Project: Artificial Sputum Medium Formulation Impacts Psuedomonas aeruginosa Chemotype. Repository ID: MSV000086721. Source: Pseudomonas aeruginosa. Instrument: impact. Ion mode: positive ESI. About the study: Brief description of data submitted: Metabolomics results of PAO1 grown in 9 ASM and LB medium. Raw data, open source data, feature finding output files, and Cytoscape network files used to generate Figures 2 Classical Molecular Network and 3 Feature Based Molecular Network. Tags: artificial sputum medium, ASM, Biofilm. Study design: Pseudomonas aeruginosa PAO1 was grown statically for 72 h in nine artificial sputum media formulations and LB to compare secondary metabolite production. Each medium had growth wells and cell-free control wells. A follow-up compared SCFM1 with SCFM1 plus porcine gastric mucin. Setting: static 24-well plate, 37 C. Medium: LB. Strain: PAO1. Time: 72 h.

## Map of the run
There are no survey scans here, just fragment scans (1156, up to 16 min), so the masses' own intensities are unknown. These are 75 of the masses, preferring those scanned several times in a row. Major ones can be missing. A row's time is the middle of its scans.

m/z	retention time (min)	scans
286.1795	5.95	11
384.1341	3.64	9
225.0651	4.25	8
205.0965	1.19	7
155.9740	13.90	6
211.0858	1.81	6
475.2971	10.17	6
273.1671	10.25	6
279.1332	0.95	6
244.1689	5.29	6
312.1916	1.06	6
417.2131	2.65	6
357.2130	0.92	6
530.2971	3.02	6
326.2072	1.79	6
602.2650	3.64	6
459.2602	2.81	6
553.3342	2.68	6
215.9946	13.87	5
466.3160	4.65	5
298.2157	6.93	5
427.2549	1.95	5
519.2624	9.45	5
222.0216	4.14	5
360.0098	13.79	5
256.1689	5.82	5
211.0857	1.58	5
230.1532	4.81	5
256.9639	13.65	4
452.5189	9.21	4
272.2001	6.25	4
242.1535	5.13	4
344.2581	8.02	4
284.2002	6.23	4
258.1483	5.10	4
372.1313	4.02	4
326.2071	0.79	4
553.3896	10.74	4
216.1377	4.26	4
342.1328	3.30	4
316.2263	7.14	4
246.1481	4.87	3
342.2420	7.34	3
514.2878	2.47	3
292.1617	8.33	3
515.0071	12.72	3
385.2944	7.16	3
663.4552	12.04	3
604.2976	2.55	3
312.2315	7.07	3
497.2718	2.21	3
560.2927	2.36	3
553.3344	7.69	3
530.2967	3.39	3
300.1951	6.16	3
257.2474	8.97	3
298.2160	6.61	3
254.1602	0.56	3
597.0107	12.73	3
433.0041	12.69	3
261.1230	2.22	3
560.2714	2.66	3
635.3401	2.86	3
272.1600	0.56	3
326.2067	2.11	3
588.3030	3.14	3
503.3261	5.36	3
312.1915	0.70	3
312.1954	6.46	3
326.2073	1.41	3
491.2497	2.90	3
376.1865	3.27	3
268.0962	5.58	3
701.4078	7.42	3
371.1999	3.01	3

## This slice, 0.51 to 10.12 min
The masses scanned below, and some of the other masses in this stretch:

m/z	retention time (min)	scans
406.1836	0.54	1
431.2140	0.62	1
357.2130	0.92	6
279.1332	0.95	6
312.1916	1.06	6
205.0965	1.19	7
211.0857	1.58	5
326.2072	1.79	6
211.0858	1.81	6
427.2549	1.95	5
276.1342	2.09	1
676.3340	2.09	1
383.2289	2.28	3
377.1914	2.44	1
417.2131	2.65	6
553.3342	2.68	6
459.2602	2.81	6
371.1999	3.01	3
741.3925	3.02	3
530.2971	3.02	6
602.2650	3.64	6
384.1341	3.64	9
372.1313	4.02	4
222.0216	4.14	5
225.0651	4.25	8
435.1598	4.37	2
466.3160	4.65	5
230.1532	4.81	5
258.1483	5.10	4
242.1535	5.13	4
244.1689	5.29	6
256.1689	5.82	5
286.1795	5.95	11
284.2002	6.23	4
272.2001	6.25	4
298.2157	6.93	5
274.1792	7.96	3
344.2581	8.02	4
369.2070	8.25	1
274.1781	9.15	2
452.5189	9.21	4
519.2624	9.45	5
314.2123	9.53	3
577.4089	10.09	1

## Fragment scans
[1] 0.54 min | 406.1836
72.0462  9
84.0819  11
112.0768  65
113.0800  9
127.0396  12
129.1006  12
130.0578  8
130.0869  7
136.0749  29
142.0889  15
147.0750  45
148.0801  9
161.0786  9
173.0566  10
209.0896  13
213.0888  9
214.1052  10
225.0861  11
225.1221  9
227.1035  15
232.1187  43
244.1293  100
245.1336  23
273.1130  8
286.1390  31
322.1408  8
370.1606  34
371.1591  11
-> Formula: undetermined. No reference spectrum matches.

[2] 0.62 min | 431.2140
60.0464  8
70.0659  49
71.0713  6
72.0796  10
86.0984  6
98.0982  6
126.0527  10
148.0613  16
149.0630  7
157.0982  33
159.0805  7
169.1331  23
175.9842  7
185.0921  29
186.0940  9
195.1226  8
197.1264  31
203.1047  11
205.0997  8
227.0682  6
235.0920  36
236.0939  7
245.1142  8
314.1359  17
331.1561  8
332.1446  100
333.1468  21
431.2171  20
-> By mass alone: 169.1331 C9H17N2O+. Formula: undetermined. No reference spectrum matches.

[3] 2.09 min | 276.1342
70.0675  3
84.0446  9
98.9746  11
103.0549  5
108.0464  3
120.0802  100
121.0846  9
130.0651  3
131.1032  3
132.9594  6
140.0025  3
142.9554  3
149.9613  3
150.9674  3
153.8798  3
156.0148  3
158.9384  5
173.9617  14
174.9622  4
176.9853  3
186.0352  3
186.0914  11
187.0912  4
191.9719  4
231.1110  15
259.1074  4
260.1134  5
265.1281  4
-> Likely formula C14H17N3O3 ([M+H]+, ion C14H18N3O3+). A better scan would help confirm this.
Fragment ions: 259.1074: C14H15N2O3+ (NH3 lost); 186.0914: C12H12NO+ (C2H6N2O2 lost); 120.0802: C8H10N+ (C6H8N2O3 lost); 103.0549: C8H7+ (C6H11N3O3 lost); 84.0446: C4H6NO+ (C10H12N2O2 lost)

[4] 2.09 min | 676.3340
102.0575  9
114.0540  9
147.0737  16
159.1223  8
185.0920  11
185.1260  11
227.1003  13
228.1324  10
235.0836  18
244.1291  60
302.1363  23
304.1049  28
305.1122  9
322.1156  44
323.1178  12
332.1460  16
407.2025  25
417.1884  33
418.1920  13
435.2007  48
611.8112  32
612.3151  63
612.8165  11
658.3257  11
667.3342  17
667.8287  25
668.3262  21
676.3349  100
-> Mass differences fit H2O to 658.3257. Candidate ion formulas, none certain: C39H47N3NaO6+ 0.09. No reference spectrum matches.

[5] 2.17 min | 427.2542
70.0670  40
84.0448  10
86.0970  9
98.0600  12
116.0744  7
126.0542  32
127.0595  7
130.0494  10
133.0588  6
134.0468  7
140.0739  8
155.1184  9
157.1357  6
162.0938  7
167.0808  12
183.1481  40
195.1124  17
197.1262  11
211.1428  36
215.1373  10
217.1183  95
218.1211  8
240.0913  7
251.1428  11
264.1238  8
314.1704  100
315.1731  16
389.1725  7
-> Likely formula C20H34N4O6 ([M+H]+, ion C20H35N4O6+). Class: Polypeptides. A better scan would help confirm this.
Fragment ions: 314.1704: C14H24N3O5+ (C6H11NO lost); 251.1428: C18H19O+; 217.1183: C9H17N2O4+; 211.1428: C11H19N2O2+; 195.1124: C10H15N2O2+; 183.1481: C10H19N2O+; 167.0808: C8H11N2O2+; 155.1184: C8H15N2O+; 130.0494: C5H8NO3+; 126.0542: C6H8NO2+; 98.0600: C5H8NO+; 86.0970: C5H12N+; 84.0448: C4H6NO+

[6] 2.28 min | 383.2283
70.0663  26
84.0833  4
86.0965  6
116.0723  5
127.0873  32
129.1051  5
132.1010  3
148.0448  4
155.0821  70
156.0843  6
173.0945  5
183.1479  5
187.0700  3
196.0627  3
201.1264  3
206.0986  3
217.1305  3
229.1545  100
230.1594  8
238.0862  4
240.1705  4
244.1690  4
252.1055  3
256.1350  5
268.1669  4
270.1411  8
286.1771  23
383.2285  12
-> Likely formula C18H30N4O5 ([M+H]+, ion C18H31N4O5+). A better scan would help confirm this.
Fragment ions: 383.2285: C18H31N4O5+ precursor; 240.1705: C12H22N3O2+ (C6H9NO3 lost); 229.1545: C11H21N2O3+ (C7H10N2O2 lost); 183.1479: C10H19N2O+; 155.0821: C7H11N2O2+; 127.0873: C6H11N2O+; 86.0965: C5H12N+

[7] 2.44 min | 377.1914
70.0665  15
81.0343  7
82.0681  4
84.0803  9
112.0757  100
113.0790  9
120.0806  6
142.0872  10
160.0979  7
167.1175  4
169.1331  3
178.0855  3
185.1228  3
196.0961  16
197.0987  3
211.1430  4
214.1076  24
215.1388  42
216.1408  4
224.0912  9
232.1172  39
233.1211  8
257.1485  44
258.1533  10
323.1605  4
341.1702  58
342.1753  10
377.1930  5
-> Likely formula C16H28N2O8 ([M+H]+, ion C16H29N2O8+).
Fragment ions: 377.1930: C16H29N2O8+ precursor; 341.1702: C16H25N2O6+ (2 H2O lost); 323.1605: C16H23N2O5+ (3 H2O lost); 257.1485: C12H21N2O4+ (C4H8O4 lost); 232.1172: C10H18NO5+ (C6H11NO3 lost); 215.1388: C10H19N2O3+ (C6H10O5 lost); 214.1076: C10H16NO4+ (C6H13NO4 lost); 211.1430: C11H19N2O2+ (C5H10O6 lost); 196.0961: C10H14NO3+ (C6H15NO5 lost); 120.0806: C8H10N+; 112.0757: C6H10NO+; 84.0803: C5H10N+; 81.0343: C5H5O+

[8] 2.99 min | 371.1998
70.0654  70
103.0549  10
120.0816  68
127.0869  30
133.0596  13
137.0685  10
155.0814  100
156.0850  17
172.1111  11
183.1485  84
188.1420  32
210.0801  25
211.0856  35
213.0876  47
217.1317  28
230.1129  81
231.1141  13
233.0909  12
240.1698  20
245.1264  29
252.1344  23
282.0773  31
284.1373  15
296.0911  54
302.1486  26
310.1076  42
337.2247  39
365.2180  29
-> By mass alone: 172.1111 C12H14N+, 155.0814 C7H11N2O2+, 127.0869 C6H11N2O+, 70.0654 C4H8N+. Possible markers: 70.0654 (proline immonium). Formula: undetermined. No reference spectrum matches.

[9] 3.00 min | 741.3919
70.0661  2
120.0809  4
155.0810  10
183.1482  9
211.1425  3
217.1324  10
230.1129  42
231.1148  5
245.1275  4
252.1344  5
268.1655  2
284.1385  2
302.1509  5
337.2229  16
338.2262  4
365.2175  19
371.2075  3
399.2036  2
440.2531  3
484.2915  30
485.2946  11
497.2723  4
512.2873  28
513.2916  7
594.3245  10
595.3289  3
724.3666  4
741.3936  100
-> Likely formula C36H52N8O9 ([M+H]+, ion C36H53N8O9+).
Fragment ions: 741.3936: C36H53N8O9+ precursor; 724.3666: C36H50N7O9+ (NH3 lost); 594.3245: C27H44N7O8+ (C9H9NO lost); 284.1385: C16H18N3O2+; 268.1655: C13H22N3O3+; 252.1344: C12H18N3O3+; 245.1275: C14H17N2O2+; 230.1129: C9H16N3O4+; 217.1324: C13H17N2O+; 183.1482: C10H19N2O+; 155.0810: C7H11N2O2+; 120.0809: C8H10N+
Possible structures for C36H52N8O9 [M+H]+ (probability): CCC(C)C(NC(=O)C1CCCN1C(=O)CNC(=O)C1CCCN1C(=O)C(N)Cc1ccccc1)C(=O)N1CCCC1C(=O)NC(CC(N)=O)C(=O)O, p=0.47; other, p=0.53

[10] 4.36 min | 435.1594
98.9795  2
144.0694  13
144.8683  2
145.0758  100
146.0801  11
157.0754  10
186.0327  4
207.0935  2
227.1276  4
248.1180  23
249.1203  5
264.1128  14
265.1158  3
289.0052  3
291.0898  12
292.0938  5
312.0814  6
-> By mass alone: 157.0754 C10H9N2+, 145.0758 C9H9N2+. Formula: undetermined. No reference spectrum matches.

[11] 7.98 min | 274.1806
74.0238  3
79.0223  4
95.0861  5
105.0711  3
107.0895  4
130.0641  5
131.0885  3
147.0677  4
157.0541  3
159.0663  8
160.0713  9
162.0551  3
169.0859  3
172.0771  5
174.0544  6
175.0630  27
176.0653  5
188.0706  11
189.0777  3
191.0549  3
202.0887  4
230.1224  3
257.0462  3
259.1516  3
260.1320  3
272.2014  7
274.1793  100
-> Tentative composition C17H24NO2+. A better scan would help confirm this.

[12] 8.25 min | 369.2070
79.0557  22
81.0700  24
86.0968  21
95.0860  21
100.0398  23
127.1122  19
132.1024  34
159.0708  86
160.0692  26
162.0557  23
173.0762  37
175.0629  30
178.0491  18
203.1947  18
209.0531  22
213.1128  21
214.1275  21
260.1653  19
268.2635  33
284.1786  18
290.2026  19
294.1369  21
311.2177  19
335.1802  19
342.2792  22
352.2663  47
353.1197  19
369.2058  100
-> By mass alone: 132.1024 C6H14NO2+, 127.1122 C8H15O+, 100.0398 C4H6NO2+, 95.0860 C7H11+, 86.0968 C5H12N+, 81.0700 C6H9+. Possible markers: 86.0968 (leucine or isoleucine immonium). Formula: undetermined. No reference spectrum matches.

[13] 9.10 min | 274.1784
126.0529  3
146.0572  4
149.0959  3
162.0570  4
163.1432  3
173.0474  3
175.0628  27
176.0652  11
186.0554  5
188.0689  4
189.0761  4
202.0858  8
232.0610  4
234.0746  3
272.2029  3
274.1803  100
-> Composition C17H24NO2+; not identified further. A better scan would help confirm this.

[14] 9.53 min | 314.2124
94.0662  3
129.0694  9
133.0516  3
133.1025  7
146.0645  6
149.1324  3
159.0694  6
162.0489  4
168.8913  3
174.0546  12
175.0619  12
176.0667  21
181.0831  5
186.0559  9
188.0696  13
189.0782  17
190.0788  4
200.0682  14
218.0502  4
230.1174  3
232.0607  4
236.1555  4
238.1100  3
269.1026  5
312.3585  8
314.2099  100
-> By mass alone: 149.1324 C11H17+, 129.0694 C10H9+. Formula: undetermined. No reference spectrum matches.

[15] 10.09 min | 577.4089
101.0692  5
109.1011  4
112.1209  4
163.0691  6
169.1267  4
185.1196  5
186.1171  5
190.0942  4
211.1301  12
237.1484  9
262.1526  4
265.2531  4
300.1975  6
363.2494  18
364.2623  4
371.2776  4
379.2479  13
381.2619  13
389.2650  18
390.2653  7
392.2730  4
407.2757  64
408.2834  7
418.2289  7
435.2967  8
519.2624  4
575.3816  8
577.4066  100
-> By mass alone: 109.1011 C8H13+. Formula: undetermined. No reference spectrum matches.

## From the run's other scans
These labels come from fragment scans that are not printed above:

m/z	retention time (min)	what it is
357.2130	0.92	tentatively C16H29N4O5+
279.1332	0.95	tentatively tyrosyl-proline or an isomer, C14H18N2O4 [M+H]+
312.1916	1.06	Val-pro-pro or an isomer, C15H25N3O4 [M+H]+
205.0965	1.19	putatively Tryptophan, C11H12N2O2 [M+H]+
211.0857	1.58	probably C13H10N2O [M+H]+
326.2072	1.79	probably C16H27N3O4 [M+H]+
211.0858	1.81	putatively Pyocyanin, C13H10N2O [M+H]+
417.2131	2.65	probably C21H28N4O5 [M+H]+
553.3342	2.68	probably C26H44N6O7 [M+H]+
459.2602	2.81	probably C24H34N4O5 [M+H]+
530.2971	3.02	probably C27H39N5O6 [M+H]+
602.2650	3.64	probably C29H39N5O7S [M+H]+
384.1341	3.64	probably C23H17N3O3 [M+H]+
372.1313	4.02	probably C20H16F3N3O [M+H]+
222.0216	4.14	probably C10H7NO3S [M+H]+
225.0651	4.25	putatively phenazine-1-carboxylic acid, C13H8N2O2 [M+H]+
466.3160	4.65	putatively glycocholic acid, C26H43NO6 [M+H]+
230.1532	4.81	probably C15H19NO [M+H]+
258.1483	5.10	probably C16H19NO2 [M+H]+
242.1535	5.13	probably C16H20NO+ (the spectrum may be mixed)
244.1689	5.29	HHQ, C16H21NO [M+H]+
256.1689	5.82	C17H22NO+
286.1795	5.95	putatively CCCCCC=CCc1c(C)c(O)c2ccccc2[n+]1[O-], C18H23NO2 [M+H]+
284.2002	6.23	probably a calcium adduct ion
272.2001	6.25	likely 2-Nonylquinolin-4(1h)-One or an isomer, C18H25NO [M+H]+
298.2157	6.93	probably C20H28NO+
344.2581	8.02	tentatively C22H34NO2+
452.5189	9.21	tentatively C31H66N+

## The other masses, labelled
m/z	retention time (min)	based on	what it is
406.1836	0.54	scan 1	unknown
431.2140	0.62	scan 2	unknown
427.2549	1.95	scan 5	probably C20H34N4O6 [M+H]+
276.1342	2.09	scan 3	probably C14H17N3O3 [M+H]+
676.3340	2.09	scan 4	unknown
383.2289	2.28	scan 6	probably C18H30N4O5 [M+H]+
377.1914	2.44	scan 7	probably C16H28N2O8 [M+H]+
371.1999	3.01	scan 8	unknown
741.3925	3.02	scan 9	probably C36H52N8O9 [M+H]+
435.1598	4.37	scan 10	unknown
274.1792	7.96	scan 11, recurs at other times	tentatively C17H24NO2+ (perhaps background, or a peak's tail)
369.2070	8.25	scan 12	unknown
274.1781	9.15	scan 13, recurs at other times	probably C17H24NO2+ (perhaps background, or a peak's tail)
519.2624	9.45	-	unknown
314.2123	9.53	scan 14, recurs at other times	unknown (perhaps background, or a peak's tail)
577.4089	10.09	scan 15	unknown